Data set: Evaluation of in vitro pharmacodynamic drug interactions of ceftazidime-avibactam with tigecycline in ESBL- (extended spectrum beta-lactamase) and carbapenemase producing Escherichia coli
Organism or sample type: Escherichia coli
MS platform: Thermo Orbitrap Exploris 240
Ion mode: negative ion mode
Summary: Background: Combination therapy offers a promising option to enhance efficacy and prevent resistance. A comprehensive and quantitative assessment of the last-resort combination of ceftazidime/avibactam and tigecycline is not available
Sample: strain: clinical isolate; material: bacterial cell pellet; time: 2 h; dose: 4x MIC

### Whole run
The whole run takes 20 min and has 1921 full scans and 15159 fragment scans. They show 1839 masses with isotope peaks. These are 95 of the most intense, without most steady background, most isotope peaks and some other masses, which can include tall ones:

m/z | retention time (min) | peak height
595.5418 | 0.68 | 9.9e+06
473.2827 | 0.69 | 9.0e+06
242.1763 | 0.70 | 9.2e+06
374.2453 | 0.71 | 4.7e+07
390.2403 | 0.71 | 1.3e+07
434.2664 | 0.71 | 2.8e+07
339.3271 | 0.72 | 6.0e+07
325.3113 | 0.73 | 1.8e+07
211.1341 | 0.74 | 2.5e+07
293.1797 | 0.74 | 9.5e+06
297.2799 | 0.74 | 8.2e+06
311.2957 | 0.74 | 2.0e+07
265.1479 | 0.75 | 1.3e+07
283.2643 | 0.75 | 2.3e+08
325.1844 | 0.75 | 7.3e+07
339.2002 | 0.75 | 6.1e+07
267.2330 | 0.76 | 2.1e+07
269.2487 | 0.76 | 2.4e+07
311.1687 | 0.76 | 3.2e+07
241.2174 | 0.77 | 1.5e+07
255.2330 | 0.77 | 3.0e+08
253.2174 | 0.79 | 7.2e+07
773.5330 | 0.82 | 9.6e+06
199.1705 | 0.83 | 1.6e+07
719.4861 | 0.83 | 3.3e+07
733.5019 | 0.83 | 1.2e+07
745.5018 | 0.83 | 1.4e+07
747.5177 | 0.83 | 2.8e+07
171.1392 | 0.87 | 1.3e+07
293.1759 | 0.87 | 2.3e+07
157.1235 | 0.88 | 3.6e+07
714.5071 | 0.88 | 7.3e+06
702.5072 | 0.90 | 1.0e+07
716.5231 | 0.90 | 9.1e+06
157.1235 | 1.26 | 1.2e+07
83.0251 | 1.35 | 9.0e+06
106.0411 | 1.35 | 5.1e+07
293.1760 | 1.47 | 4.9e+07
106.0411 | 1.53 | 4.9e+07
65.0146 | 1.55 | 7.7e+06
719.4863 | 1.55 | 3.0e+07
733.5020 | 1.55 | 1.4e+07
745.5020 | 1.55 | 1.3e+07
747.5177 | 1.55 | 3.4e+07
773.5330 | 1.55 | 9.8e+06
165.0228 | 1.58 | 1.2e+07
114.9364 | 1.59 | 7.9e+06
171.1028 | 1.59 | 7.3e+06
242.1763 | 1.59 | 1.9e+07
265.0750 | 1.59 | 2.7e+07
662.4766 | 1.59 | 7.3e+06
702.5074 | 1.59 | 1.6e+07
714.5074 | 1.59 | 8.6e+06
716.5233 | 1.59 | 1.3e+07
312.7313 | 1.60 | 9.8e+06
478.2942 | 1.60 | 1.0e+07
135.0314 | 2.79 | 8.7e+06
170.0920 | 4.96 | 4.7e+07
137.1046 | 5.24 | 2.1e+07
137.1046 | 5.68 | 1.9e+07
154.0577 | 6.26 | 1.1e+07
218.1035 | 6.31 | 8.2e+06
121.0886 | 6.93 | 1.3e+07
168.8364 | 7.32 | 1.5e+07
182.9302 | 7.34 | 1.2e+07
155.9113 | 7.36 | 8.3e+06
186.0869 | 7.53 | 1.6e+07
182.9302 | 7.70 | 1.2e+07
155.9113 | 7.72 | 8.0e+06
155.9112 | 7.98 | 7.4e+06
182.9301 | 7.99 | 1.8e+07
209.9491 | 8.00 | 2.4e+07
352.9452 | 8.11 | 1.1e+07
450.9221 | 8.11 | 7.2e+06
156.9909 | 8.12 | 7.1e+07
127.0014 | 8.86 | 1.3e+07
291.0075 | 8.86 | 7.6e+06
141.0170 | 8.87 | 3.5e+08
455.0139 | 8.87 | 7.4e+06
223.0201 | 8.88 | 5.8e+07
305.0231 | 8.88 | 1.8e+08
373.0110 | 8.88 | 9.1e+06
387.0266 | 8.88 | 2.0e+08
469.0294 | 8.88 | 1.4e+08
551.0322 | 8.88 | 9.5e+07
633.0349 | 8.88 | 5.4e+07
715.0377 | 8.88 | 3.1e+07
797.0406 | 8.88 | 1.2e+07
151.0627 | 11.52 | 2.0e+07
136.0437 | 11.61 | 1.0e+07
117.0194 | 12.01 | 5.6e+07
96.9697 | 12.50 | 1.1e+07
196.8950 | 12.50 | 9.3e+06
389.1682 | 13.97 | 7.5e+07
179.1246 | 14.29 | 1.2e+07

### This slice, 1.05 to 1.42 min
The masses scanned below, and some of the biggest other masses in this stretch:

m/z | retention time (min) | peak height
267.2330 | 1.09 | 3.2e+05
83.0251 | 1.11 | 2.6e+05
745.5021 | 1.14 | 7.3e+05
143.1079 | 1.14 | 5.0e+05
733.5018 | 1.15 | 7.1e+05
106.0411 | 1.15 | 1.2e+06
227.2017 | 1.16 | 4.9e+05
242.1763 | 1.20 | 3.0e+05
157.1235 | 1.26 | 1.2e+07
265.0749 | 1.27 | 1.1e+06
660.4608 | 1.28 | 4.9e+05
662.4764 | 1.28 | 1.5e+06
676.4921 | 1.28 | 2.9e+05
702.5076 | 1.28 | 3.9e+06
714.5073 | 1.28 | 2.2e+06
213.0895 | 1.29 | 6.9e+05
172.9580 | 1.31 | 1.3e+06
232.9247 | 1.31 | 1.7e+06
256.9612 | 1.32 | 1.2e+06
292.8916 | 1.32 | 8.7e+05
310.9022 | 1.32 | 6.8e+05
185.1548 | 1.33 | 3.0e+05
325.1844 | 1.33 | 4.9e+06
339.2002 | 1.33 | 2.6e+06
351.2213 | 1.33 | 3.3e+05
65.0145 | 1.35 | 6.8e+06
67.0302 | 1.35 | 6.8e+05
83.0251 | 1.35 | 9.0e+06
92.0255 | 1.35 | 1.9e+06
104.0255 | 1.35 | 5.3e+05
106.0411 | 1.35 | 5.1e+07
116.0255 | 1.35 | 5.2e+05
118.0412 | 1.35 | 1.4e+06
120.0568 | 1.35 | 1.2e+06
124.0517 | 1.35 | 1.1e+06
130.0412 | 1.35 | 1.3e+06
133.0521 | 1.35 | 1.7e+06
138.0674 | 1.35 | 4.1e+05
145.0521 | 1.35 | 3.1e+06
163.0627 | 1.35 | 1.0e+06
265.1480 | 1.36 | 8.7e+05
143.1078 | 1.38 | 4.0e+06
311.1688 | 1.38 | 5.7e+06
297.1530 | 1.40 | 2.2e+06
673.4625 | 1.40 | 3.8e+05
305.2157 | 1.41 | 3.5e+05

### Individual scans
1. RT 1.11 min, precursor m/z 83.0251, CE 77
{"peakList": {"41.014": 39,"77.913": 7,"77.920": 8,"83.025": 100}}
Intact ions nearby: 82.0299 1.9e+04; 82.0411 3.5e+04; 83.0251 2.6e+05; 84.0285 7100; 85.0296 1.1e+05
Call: Composition C3H3N2O-; not identified further.
Structure candidates for C3H4N2O [M-H]-, most likely first:
1,3-Dihydroimidazol-2-one, O=c1[nH]cc[nH]1, p=28%
Cyanoacetamide, N#CCC(N)=O, p=5%
4H-1,3-oxazol-5-imine, N=C1CN=CO1, p=5%
other, p=62%

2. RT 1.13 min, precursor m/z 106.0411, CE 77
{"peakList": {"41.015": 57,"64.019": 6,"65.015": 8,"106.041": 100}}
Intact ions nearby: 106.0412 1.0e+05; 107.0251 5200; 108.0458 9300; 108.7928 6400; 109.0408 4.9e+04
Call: C5H4N3-; most likely C5H5N3 as [M-H]-. No structure assigned.
Structure candidates for C5H5N3 [M-H]-, most likely first:
5-ethynyl-1H-imidazol-2-amine, C#Cc1cnc(N)[nH]1, p=11%
CC(CC#N)=NC#N (in silico), p=4%
other, p=85%
Assigned peaks:
64.019 C4H2N- (loss of CH2N2)
65.015 C3HN2- (loss of C2H3N)
106.041 precursor

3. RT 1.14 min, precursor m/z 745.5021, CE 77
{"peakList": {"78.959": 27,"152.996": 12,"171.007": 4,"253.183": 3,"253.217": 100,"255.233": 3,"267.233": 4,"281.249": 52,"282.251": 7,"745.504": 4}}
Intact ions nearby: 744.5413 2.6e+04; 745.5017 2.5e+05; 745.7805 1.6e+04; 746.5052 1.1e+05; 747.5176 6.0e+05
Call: Level 3: PG 16:1_18:1 | C40H75O10P | [M-H]-. Chain lengths come from the fragments; sn-positions and double-bond positions are open.
Assigned peaks:
78.959 O3P-
152.996 C3H6O5P-
171.007 C3H8O6P-
253.217 C16H29O2-
281.249 C18H33O2-
745.504 precursor

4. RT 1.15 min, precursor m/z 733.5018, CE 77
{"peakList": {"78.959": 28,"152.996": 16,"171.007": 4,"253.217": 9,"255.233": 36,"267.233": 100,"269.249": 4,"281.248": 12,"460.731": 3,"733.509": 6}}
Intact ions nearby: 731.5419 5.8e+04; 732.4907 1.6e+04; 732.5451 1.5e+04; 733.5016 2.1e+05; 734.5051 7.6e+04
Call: The fragments point to phosphatidylglycerol (or its isomer BMP): PG 16:0_17:1, C39H75O10P, [M-H]-.
Assigned peaks:
78.959 O3P-
152.996 C3H6O5P-
171.007 C3H8O6P-
253.217 C16H29O2-
255.233 C16H31O2-
267.233 C17H31O2-
281.248 C18H33O2-
733.509 precursor

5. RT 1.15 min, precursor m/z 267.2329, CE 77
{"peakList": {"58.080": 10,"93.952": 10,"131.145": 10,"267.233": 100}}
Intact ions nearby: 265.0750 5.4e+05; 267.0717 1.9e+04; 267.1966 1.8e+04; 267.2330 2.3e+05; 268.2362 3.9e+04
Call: Composition C17H31O2-; not identified further. May be an in-source fragment.
Assigned peaks:
131.145 C8H19O-
267.233 precursor

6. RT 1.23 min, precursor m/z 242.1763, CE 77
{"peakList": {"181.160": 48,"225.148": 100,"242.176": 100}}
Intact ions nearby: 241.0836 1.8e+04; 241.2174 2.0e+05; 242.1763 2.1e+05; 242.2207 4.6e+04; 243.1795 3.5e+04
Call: Composition C13H24NO3-; not identified further. A better scan would help confirm this.

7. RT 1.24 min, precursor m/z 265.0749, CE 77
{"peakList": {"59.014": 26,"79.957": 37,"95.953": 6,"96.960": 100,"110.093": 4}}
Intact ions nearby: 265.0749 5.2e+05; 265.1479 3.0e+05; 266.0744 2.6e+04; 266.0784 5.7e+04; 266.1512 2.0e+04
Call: Ion formula probably C10H17O6S-.
Assigned peaks:
59.014 C2H3O2-
96.960 HO4S-

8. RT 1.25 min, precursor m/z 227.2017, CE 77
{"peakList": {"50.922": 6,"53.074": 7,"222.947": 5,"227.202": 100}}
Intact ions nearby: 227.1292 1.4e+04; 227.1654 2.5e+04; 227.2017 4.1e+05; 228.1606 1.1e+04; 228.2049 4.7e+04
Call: Composition C14H27O2-; not identified further. May be an in-source fragment.

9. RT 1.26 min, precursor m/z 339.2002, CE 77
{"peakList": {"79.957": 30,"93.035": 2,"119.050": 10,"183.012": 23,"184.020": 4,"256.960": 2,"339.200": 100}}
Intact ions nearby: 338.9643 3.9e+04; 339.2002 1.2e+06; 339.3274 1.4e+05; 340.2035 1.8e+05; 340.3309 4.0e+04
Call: Probably not a sample metabolite as such: calcium adduct ion, CaC13H35N2O3S-.

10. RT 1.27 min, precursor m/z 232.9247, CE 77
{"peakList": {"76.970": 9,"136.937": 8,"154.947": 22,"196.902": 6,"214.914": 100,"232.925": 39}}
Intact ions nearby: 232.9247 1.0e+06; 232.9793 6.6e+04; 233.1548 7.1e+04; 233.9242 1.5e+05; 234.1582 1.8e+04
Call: Reads as inorganic or metal-containing ion.

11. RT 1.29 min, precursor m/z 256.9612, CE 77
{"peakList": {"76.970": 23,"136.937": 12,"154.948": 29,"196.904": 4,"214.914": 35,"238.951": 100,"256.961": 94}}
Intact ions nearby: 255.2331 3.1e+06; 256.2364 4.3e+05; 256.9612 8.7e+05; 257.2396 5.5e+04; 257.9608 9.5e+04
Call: Reads as inorganic or metal-containing ion.

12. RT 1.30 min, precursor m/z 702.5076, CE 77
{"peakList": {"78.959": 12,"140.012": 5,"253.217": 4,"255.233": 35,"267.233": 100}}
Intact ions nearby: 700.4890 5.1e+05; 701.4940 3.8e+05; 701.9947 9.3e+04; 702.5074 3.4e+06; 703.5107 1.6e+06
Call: The fragments point to phosphatidylethanolamine: PE 16:0_17:1, C38H74NO8P, [M-H]-. Double-bond positions are not determined.
Assigned peaks:
78.959 O3P-
140.012 C2H7NO4P-
255.233 C16H31O2-
267.233 C17H31O2-

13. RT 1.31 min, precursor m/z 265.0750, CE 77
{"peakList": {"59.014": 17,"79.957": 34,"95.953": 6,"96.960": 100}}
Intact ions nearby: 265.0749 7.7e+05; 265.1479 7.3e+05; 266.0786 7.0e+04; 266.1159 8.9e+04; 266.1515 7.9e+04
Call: Ion formula probably C10H17O6S-. The spectrum may be mixed.
Assigned peaks:
59.014 C2H3O2-
96.960 HO4S-

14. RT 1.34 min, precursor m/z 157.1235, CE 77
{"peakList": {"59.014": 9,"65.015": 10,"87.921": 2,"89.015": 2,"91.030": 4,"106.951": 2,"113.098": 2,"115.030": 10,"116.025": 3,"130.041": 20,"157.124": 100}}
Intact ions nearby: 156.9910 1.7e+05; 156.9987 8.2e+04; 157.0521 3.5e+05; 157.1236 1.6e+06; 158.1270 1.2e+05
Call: C9H17O2-; most likely C9H18O2 as [M-H]-. No structure assigned.

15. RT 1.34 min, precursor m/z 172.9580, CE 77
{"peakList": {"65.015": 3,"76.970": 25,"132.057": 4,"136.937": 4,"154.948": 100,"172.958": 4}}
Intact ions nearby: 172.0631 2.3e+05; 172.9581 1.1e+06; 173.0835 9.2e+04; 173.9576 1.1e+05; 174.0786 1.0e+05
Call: Ion formula probably C2H5O5S2-. A better scan would help confirm this.
Assigned peaks:
76.970 CHO2S- (loss of CH4O3S)
136.937 C2HO3S2- (loss of 2 H2O)
154.948 C2H3O4S2- (loss of H2O)
172.958 precursor

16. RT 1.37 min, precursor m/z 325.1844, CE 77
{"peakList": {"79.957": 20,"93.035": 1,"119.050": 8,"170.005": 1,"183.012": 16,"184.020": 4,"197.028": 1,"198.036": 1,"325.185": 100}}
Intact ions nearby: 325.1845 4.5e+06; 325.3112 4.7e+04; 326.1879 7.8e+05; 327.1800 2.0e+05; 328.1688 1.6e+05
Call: C18H29O3S-; most likely C18H30O3S as [M-H]-. No structure assigned. Likely class: Benzene and substituted derivatives.
Structure candidates for C18H30O3S [M-H]-, most likely first:
4-dodecan-3-ylbenzenesulfonic acid, CCCCCCCCCC(CC)c1ccc(S(=O)(=O)O)cc1, p=14%
2-dodecan-3-ylbenzenesulfonic acid, CCCCCCCCCC(CC)c1ccccc1S(=O)(=O)O, p=5%
4-dodecan-2-ylbenzenesulfonic acid, CCCCCCCCCCC(C)c1ccc(S(=O)(=O)O)cc1, p=5%
other, p=76%
Assigned peaks:
93.035 C6H5O-
119.050 C8H7O-
183.012 C8H7O3S-
184.020 C8H8O3S-•
197.028 C9H9O3S-
325.185 precursor

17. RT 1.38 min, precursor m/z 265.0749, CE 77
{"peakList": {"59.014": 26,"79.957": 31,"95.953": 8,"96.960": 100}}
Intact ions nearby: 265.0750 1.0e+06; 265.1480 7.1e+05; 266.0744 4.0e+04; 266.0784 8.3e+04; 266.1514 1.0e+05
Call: Ion formula probably C10H17O6S-.
Assigned peaks:
59.014 C2H3O2-
96.960 HO4S-

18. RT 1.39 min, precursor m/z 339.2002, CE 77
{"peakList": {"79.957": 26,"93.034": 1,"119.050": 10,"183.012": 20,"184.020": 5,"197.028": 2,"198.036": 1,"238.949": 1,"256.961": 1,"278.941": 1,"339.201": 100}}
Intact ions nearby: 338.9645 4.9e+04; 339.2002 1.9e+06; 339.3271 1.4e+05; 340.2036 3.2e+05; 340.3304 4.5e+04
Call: Probably not a sample metabolite as such: calcium adduct ion, CaC13H35N2O3S-.

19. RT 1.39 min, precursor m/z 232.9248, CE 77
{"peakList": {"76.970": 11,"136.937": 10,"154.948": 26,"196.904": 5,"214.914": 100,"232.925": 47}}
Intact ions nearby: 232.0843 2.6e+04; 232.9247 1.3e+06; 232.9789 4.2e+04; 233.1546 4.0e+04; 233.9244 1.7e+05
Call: Reads as inorganic or metal-containing ion.

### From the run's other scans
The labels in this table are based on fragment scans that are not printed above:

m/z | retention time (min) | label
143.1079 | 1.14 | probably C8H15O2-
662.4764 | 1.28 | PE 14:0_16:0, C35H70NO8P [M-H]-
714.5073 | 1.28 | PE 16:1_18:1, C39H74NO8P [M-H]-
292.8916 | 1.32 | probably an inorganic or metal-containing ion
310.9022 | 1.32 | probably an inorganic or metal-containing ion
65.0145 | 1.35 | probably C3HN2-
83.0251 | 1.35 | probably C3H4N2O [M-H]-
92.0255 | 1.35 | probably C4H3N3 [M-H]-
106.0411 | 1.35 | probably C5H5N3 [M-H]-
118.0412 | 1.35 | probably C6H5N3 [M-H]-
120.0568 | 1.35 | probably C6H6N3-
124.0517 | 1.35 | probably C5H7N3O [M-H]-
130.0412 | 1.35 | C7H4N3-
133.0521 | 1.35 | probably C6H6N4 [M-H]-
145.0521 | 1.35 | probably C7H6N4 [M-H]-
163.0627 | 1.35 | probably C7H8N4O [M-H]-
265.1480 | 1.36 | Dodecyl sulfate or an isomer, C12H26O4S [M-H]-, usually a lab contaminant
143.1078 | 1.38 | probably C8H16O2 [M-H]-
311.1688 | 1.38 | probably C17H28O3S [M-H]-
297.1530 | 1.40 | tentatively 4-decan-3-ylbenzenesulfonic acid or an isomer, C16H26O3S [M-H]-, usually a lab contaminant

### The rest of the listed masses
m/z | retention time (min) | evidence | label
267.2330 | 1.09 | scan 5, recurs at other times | C17H31O2- (perhaps background, or a peak's tail)
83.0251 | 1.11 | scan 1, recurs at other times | C3H3N2O- (perhaps background, or a peak's tail)
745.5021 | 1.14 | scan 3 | PG 16:1_18:1 or its isomer BMP, C40H75O10P [M-H]-
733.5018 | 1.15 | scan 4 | PG 16:0_17:1 or its isomer BMP, C39H75O10P [M-H]-
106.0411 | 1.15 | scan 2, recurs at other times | probably C5H5N3 [M-H]- (perhaps background, or a peak's tail)
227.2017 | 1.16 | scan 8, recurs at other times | probably C14H27O2- (perhaps background, or a peak's tail)
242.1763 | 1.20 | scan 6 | probably C13H24NO3-
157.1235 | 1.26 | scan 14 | probably C9H18O2 [M-H]-
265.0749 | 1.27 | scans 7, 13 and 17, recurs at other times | tentatively C10H17O6S- (perhaps background, or a peak's tail)
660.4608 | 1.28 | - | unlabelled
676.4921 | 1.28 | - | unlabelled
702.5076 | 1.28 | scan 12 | PE 16:0_17:1, C38H74NO8P [M-H]-
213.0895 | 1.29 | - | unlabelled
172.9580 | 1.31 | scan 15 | tentatively C2H5O5S2-
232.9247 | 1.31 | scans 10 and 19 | probably an inorganic or metal-containing ion
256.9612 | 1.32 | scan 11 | probably an inorganic or metal-containing ion
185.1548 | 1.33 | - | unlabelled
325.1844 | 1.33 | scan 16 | probably C18H30O3S [M-H]-
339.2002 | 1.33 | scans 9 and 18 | probably a calcium adduct ion
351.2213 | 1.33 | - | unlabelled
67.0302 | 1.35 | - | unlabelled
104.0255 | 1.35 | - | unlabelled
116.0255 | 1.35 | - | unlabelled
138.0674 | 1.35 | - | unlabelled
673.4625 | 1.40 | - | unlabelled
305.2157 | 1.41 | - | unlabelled